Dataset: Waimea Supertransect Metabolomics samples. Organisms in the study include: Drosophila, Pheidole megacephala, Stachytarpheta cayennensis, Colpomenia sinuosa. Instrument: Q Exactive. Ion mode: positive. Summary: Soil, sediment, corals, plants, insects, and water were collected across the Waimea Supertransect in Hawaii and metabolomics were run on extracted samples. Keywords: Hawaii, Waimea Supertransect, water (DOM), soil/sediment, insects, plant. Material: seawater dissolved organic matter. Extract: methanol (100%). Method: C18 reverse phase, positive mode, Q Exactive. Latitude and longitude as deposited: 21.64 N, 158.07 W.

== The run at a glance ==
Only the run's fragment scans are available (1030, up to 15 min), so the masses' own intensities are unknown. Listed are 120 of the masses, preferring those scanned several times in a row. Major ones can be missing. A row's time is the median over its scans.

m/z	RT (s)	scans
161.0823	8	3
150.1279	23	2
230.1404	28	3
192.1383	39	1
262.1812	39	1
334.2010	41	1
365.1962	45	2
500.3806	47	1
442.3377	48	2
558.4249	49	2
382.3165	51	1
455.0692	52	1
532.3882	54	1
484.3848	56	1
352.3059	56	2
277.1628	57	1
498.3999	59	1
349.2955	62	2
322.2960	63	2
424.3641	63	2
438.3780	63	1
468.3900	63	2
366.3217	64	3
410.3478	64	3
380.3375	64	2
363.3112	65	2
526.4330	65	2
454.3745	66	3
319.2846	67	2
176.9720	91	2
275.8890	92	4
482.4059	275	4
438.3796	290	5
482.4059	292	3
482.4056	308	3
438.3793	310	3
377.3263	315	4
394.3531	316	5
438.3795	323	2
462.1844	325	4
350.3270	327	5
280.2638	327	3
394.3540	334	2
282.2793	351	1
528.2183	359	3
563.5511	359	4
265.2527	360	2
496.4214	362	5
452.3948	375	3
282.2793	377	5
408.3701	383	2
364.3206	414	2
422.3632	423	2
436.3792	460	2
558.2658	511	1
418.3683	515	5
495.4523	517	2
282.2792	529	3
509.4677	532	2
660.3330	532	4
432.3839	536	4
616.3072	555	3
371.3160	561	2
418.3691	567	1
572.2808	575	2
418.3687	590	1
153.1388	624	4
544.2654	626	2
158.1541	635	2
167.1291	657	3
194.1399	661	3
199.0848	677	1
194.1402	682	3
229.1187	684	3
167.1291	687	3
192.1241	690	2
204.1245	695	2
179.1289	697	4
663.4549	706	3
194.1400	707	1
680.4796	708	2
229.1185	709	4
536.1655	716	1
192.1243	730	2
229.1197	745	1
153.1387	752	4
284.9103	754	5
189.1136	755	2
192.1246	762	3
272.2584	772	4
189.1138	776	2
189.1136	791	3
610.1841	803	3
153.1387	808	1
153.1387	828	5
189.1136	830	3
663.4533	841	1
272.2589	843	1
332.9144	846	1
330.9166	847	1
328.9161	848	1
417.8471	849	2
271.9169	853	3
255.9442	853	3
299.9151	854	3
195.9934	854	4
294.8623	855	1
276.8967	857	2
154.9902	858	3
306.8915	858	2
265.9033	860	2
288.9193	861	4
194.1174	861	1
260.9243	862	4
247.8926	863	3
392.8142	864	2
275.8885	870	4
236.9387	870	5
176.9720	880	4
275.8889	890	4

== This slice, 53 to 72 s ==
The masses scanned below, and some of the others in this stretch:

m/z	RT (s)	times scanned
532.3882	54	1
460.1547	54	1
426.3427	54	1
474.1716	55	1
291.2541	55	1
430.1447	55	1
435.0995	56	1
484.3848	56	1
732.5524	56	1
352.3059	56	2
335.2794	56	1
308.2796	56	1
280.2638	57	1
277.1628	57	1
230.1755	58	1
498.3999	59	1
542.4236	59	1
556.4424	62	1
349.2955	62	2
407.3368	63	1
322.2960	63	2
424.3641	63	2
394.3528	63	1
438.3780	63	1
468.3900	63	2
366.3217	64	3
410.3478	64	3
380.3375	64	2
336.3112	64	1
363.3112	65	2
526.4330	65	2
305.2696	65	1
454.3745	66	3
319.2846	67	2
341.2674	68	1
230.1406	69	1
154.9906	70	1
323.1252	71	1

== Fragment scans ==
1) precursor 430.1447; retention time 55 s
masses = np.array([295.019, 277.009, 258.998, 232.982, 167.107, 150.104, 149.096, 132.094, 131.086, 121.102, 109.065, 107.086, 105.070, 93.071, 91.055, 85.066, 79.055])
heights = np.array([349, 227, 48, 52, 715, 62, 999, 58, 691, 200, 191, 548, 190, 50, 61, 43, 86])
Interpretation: Formula candidates: C17H24N3O10+, score 0.11. Fragments with one fitting formula: 131.086 C10H11+, 121.102 C9H13+, 109.065 C7H9O+, 107.086 C8H11+, 105.070 C8H9+, 93.071 C7H9+, 91.055 C7H7+, 79.055 C6H7+.

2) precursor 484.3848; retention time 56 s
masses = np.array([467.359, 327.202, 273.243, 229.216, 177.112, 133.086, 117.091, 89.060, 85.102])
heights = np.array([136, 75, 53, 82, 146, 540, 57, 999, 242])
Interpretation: [M+NH4]+ of C24H50O8; a weak lead is CCCCCCCCCCOCCOCCOCCOCCOCCOCCOCCO or something close to it. Estimated probability 0.53.
Possible structures for C24H50O8 [M+NH4]+ (probability):
- CCCCCCCCCCOCCOCCOCCOCCOCCOCCOCCO (39%)
- other (61%)
Peak formulas, by exact mass:
- 467.359 C24H51O8+
- 327.202 C14H31O8+
- 229.216 C14H29O2+
- 177.112 C8H17O4+
- 133.086 C6H13O3+
- 117.091 C6H13O2+
- 89.060 C4H9O2+
- 85.102 C6H13+

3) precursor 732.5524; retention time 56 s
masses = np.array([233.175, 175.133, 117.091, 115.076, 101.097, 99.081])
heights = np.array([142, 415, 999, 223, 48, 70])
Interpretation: Fragments with one fitting formula: 117.091 C6H13O2+, 115.076 C6H11O2+, 99.081 C6H11O+.

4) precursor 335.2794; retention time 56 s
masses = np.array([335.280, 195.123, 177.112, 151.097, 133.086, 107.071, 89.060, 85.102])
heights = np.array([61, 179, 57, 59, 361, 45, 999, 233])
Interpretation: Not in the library, but it fragments like Tetraethyleneglycol monobutyl ether (CCCCOCCOCCOCCOCCO) offset by +84.0939 = +C6H12. So [M+H]+ of C18H38O5. The scaffold is a hypothesis.
Peak formulas, by exact mass:
- 335.280 C18H39O5+ precursor
- 195.123 C8H19O5+
- 151.097 C6H15O4+
- 107.071 C4H11O3+

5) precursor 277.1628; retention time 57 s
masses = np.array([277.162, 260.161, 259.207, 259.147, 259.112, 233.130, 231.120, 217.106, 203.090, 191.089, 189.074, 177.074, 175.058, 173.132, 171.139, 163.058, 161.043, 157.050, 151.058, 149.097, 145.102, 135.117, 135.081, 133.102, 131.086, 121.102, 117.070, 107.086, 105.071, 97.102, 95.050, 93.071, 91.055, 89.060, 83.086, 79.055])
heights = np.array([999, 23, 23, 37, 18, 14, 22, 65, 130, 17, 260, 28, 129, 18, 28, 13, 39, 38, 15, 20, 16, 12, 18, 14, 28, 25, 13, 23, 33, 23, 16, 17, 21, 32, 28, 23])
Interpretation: Ion formula C17H25OS+; adduct and structure open. Estimated probability 0.91.
Peak formulas, by exact mass:
- 277.162 C17H25OS+ precursor
- 217.106 C14H17S+
- 203.090 C13H15S+
- 191.089 C12H15S+
- 189.074 C12H13S+
- 177.074 C11H13S+
- 175.058 C11H11S+
- 173.132 C13H17+
- 163.058 C10H11S+
- 161.043 C10H9S+
- 151.058 C9H11S+
- 149.097 C10H13O+
- 145.102 C11H13+
- 135.117 C10H15+
- 135.081 C9H11O+
- 133.102 C10H13+
- 131.086 C10H11+
- 121.102 C9H13+
- 117.070 C9H9+
- 107.086 C8H11+
- 105.071 C8H9+
- 97.102 C7H13+
- 95.050 C6H7O+
- 93.071 C7H9+
- 91.055 C7H7+
- 83.086 C6H11+
- 79.055 C6H7+

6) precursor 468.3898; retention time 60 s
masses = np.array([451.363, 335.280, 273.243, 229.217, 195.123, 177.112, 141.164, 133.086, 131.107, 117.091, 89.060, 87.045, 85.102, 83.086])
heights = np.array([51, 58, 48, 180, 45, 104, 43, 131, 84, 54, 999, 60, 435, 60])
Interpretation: Likely formula C24H50O7 ([M+NH4]+, ion C24H54NO7+). Estimated probability 0.99.
Peak formulas, by exact mass:
- 451.363 C24H51O7+
- 335.280 C18H39O5+
- 229.217 C14H29O2+
- 195.123 C8H19O5+
- 141.164 C10H21+
- 131.107 C7H15O2+
- 117.091 C6H13O2+
- 87.045 C4H7O2+
- 85.102 C6H13+
- 83.086 C6H11+

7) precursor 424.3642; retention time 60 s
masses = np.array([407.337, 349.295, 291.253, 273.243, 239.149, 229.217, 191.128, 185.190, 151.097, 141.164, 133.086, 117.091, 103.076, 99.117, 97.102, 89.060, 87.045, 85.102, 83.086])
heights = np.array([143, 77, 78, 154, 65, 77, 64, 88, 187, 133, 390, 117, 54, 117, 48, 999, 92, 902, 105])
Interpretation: Likely Laureth-5, CCCCCCCCCCCCOCCOCCOCCOCCOCCO or a close isomer (C22H46O6, [M+NH4]+). Estimated probability 0.71.
Peak formulas, by exact mass:
- 407.337 C22H47O6+
- 349.295 C19H41O5+
- 291.253 C16H35O4+
- 239.149 C10H23O6+
- 229.217 C14H29O2+
- 191.128 C9H19O4+
- 185.190 C12H25O+
- 151.097 C6H15O4+
- 141.164 C10H21+
- 117.091 C6H13O2+
- 103.076 C5H11O2+
- 99.117 C7H15+
- 97.102 C7H13+
- 87.045 C4H7O2+
- 85.102 C6H13+
- 83.086 C6H11+

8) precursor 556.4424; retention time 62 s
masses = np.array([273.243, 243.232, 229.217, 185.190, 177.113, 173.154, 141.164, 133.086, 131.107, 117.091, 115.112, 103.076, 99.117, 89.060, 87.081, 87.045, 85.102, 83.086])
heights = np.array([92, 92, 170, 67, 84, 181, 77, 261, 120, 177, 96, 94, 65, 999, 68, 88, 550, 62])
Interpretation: [M+NH4]+ of C28H58O9; a weak lead is Octaethylene glycol monododecyl ether, CCCCCCCCCCCCOCCOCCOCCOCCOCCOCCOCCOCCO or something close to it. Estimated probability 0.51.
Peak formulas, by exact mass:
- 273.243 C16H33O3+
- 243.232 C15H31O2+
- 229.217 C14H29O2+
- 185.190 C12H25O+
- 177.113 C8H17O4+
- 173.154 C10H21O2+
- 141.164 C10H21+
- 133.086 C6H13O3+
- 131.107 C7H15O2+
- 117.091 C6H13O2+
- 115.112 C7H15O+
- 103.076 C5H11O2+
- 99.117 C7H15+
- 89.060 C4H9O2+
- 87.081 C5H11O+
- 87.045 C4H7O2+
- 85.102 C6H13+
- 83.086 C6H11+

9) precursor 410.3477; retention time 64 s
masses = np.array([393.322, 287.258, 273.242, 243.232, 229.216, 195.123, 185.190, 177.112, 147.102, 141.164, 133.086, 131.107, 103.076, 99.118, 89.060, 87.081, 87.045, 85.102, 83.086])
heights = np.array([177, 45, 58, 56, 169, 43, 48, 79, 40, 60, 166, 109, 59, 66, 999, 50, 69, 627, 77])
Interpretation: [M+NH4]+ of C21H44O6; a weak lead is 2-[2-[2-[2-(2-undecoxyethoxy)ethoxy]ethoxy]ethoxy]ethanol, CCCCCCCCCCCOCCOCCOCCOCCOCCO or something close to it. Estimated probability 0.51. Likely class: Organooxygen compounds.
Peak formulas, by exact mass:
- 393.322 C21H45O6+
- 195.123 C8H19O5+
- 185.190 C12H25O+
- 147.102 C7H15O3+
- 141.164 C10H21+
- 131.107 C7H15O2+
- 103.076 C5H11O2+
- 99.118 C7H15+
- 87.081 C5H11O+
- 87.045 C4H7O2+
- 85.102 C6H13+
- 83.086 C6H11+

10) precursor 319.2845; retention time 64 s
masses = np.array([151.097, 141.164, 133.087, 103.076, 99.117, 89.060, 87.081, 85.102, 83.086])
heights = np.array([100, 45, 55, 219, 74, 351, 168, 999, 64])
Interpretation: Ion formula C18H39O4+; adduct and structure open. Estimated probability 1.00.
Peak formulas, by exact mass:
- 151.097 C6H15O4+
- 141.164 C10H21+
- 103.076 C5H11O2+
- 99.117 C7H15+
- 87.081 C5H11O+
- 85.102 C6H13+
- 83.086 C6H11+

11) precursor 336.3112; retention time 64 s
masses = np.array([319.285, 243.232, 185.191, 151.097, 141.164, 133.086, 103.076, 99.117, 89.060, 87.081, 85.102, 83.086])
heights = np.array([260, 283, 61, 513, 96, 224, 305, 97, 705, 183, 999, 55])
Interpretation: [M+NH4]+ of C18H38O4; a weak lead is Triethylene Glycol Monododecyl Ether, CCCCCCCCCCCCOCCOCCOCCO or something close to it. Estimated probability 0.69. Likely class: Organooxygen compounds.
Peak formulas, by exact mass:
- 319.285 C18H39O4+
- 243.232 C15H31O2+
- 151.097 C6H15O4+
- 141.164 C10H21+
- 103.076 C5H11O2+
- 99.117 C7H15+
- 87.081 C5H11O+
- 85.102 C6H13+
- 83.086 C6H11+

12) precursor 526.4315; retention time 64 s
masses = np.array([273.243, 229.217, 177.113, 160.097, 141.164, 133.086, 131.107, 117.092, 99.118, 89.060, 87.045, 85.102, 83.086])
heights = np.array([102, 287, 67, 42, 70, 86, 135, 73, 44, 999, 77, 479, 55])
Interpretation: [M+NH4]+ of C27H56O8; a weak lead is CCCCCCCCCCOCCOCCOCCOCCOCCOCCOCCOC(C)C or something close to it. Estimated probability 0.50.
Peak formulas, by exact mass:
- 273.243 C16H33O3+
- 229.217 C14H29O2+
- 160.097 C7H14NO3+
- 141.164 C10H21+
- 131.107 C7H15O2+
- 117.092 C6H13O2+
- 99.118 C7H15+
- 87.045 C4H7O2+
- 85.102 C6H13+
- 83.086 C6H11+

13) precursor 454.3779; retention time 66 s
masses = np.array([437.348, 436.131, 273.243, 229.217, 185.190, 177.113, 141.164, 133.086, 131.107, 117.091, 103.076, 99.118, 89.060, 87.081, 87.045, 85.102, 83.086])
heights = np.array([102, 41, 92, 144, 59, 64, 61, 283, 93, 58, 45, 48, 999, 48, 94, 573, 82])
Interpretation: Fragments with one fitting formula: 141.164 C10H21+, 133.086 C6H13O3+, 131.107 C7H15O2+, 117.091 C6H13O2+, 89.060 C4H9O2+, 87.045 C4H7O2+, 85.102 C6H13+, 83.086 C6H11+. Often a marker: 133.086 (polyethylene glycol unit), 89.060 (polyethylene glycol unit); isomers are possible.

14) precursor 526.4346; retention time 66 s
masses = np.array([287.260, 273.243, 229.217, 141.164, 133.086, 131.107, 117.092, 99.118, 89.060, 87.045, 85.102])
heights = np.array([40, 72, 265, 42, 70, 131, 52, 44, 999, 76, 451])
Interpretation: Likely formula C27H56O8 ([M+NH4]+, ion C27H60NO8+). Estimated probability 0.97.
Peak formulas, by exact mass:
- 287.260 C17H35O3+
- 273.243 C16H33O3+
- 229.217 C14H29O2+
- 141.164 C10H21+
- 131.107 C7H15O2+
- 117.092 C6H13O2+
- 99.118 C7H15+
- 87.045 C4H7O2+
- 85.102 C6H13+

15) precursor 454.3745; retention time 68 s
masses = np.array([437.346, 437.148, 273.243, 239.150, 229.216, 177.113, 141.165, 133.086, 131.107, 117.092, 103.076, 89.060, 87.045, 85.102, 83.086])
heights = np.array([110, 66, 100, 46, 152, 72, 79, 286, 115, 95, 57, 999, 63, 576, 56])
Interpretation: [M+NH4]+ of C23H48O7; a weak lead is CCCCCCCCCCCOCCOCCOCCOCCOCCOCCO or something close to it. Estimated probability 0.51.
Peak formulas, by exact mass:
- 239.150 C10H23O6+
- 229.216 C14H29O2+
- 177.113 C8H17O4+
- 141.165 C10H21+
- 133.086 C6H13O3+
- 131.107 C7H15O2+
- 117.092 C6H13O2+
- 103.076 C5H11O2+
- 89.060 C4H9O2+
- 87.045 C4H7O2+
- 85.102 C6H13+
- 83.086 C6H11+

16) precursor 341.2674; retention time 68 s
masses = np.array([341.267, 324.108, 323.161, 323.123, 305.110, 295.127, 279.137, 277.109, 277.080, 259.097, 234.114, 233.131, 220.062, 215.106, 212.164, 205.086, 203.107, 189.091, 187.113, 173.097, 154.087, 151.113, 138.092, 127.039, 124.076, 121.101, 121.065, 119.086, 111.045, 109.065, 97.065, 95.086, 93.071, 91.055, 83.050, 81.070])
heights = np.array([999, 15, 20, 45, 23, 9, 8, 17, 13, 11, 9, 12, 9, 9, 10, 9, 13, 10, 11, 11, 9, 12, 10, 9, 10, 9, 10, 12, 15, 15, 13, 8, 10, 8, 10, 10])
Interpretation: Comes out with scan 11, and the two masses fit one molecule, C18H38O4, as [M+NH4]+ there and [M+Na]+ here. The ion is then C18H38NaO4+.

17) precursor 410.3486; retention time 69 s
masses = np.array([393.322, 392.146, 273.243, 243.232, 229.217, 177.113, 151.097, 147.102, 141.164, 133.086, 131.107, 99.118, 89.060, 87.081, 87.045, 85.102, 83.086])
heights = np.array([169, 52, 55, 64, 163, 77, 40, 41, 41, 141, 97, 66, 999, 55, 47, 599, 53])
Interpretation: [M+NH4]+ of C21H44O6; a weak lead is 2-[2-[2-[2-(2-undecoxyethoxy)ethoxy]ethoxy]ethoxy]ethanol, CCCCCCCCCCCOCCOCCOCCOCCOCCO or something close to it. Estimated probability 0.51. Likely class: Organooxygen compounds.
Peak formulas, by exact mass:
- 393.322 C21H45O6+
- 151.097 C6H15O4+
- 147.102 C7H15O3+
- 141.164 C10H21+
- 131.107 C7H15O2+
- 99.118 C7H15+
- 87.081 C5H11O+
- 87.045 C4H7O2+
- 85.102 C6H13+
- 83.086 C6H11+

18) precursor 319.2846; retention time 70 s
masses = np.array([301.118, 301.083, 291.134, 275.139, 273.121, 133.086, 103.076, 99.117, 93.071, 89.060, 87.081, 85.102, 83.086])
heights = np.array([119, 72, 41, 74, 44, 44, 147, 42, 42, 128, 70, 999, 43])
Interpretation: Appears at about the same time as scan 11, and the two masses fit one molecule, C18H38O4, as [M+NH4]+ there and [M+H]+ here. The ion is then C18H39O4+.
Peak formulas, by exact mass:
- 103.076 C5H11O2+
- 99.117 C7H15+
- 93.071 C7H9+
- 87.081 C5H11O+
- 85.102 C6H13+
- 83.086 C6H11+

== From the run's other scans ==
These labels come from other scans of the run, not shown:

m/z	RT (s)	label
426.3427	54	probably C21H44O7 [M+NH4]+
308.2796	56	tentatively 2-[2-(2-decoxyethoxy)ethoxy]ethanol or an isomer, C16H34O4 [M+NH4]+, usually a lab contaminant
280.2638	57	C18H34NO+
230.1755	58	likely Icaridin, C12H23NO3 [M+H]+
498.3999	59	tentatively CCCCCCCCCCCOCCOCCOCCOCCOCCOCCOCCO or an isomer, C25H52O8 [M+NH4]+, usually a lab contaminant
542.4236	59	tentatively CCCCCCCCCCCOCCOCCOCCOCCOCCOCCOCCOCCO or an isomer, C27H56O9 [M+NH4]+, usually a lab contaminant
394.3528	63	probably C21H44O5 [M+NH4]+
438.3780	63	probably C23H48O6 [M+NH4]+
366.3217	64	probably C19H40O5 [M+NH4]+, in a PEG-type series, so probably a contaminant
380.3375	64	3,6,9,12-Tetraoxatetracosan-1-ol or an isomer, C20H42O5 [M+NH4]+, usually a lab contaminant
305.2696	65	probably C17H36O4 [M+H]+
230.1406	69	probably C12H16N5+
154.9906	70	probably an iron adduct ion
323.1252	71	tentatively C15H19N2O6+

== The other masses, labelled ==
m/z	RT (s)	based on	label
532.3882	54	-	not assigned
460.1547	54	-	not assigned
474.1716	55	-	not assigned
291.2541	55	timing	probably [M+H]+ of the molecule that gives 308.2796 (tentatively 2-[2-(2-decoxyethoxy)ethoxy]ethanol or an isomer), usually a lab contaminant
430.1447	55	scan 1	not assigned
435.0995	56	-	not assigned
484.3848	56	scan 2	tentatively CCCCCCCCCCOCCOCCOCCOCCOCCOCCOCCO or an isomer, C24H50O8 [M+NH4]+, usually a lab contaminant
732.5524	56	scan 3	not assigned
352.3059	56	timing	probably [M+NH4]+ of the molecule that gives 335.2794 (C18H38O5)
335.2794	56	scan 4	probably C18H38O5 [M+H]+
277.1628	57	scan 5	C17H25OS+
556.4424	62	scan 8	tentatively Octaethylene glycol monododecyl ether or an isomer, C28H58O9 [M+NH4]+, usually a lab contaminant
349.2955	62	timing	probably [M+H]+ of the molecule that gives 366.3217 (C19H40O5), in a PEG-type series, so probably a contaminant
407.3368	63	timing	probably [M+H]+ of the molecule that gives 424.3641 (likely Laureth-5 or an isomer), usually a lab contaminant
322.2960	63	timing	probably [M+NH4]+ of the molecule that gives 305.2696 (C17H36O4)
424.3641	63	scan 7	likely Laureth-5 or an isomer, C22H46O6 [M+NH4]+, usually a lab contaminant
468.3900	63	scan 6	probably C24H50O7 [M+NH4]+, in a PEG-type series, so probably a contaminant
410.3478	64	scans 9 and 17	tentatively 2-[2-[2-[2-(2-undecoxyethoxy)ethoxy]ethoxy]ethoxy]ethanol or an isomer, C21H44O6 [M+NH4]+, usually a lab contaminant
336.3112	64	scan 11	tentatively Triethylene Glycol Monododecyl Ether or an isomer, C18H38O4 [M+NH4]+, usually a lab contaminant
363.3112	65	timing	probably [M+H]+ of the molecule that gives 380.3375 (3,6,9,12-Tetraoxatetracosan-1-ol or an isomer), usually a lab contaminant
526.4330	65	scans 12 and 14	tentatively CCCCCCCCCCOCCOCCOCCOCCOCCOCCOCCOC(C)C or an isomer, C27H56O8 [M+NH4]+, usually a lab contaminant
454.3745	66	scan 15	tentatively CCCCCCCCCCCOCCOCCOCCOCCOCCOCCO or an isomer, C23H48O7 [M+NH4]+, usually a lab contaminant
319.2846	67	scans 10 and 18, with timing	probably [M+H]+ of the molecule that gives 336.3112 (tentatively Triethylene Glycol Monododecyl Ether or an isomer), usually a lab contaminant
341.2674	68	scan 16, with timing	probably [M+Na]+ of the molecule that gives 336.3112 (tentatively Triethylene Glycol Monododecyl Ether or an isomer), usually a lab contaminant

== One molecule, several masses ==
- At 56 s, 2 masses probably come from one molecule, C18H38O5: 335.2794 [M+H]+ and 352.3059 [M+NH4]+.
- At 56 s, 2 masses probably come from one molecule, tentatively 2-[2-(2-decoxyethoxy)ethoxy]ethanol or an isomer (C16H34O4), usually a lab contaminant: 308.2796 [M+NH4]+ and 291.2541 [M+H]+.
- At 63 s, 2 masses probably come from one molecule, likely Laureth-5 or an isomer (C22H46O6), usually a lab contaminant: 424.3641 [M+NH4]+ and 407.3368 [M+H]+.
- At 64 s, 2 masses probably come from one molecule, C19H40O5, in a PEG-type series, so probably a contaminant: 366.3217 [M+NH4]+ and 349.2955 [M+H]+.
- At 64 s, 2 masses probably come from one molecule, 3,6,9,12-Tetraoxatetracosan-1-ol or an isomer (C20H42O5), usually a lab contaminant: 380.3375 [M+NH4]+ and 363.3112 [M+H]+.
- At 64 s, 3 masses probably come from one molecule, tentatively Triethylene Glycol Monododecyl Ether or an isomer (C18H38O4), usually a lab contaminant: 336.3112 [M+NH4]+, 319.2846 [M+H]+ and 341.2674 [M+Na]+.
- At 65 s, 2 masses probably come from one molecule, C17H36O4: 305.2696 [M+H]+ and 322.2960 [M+NH4]+.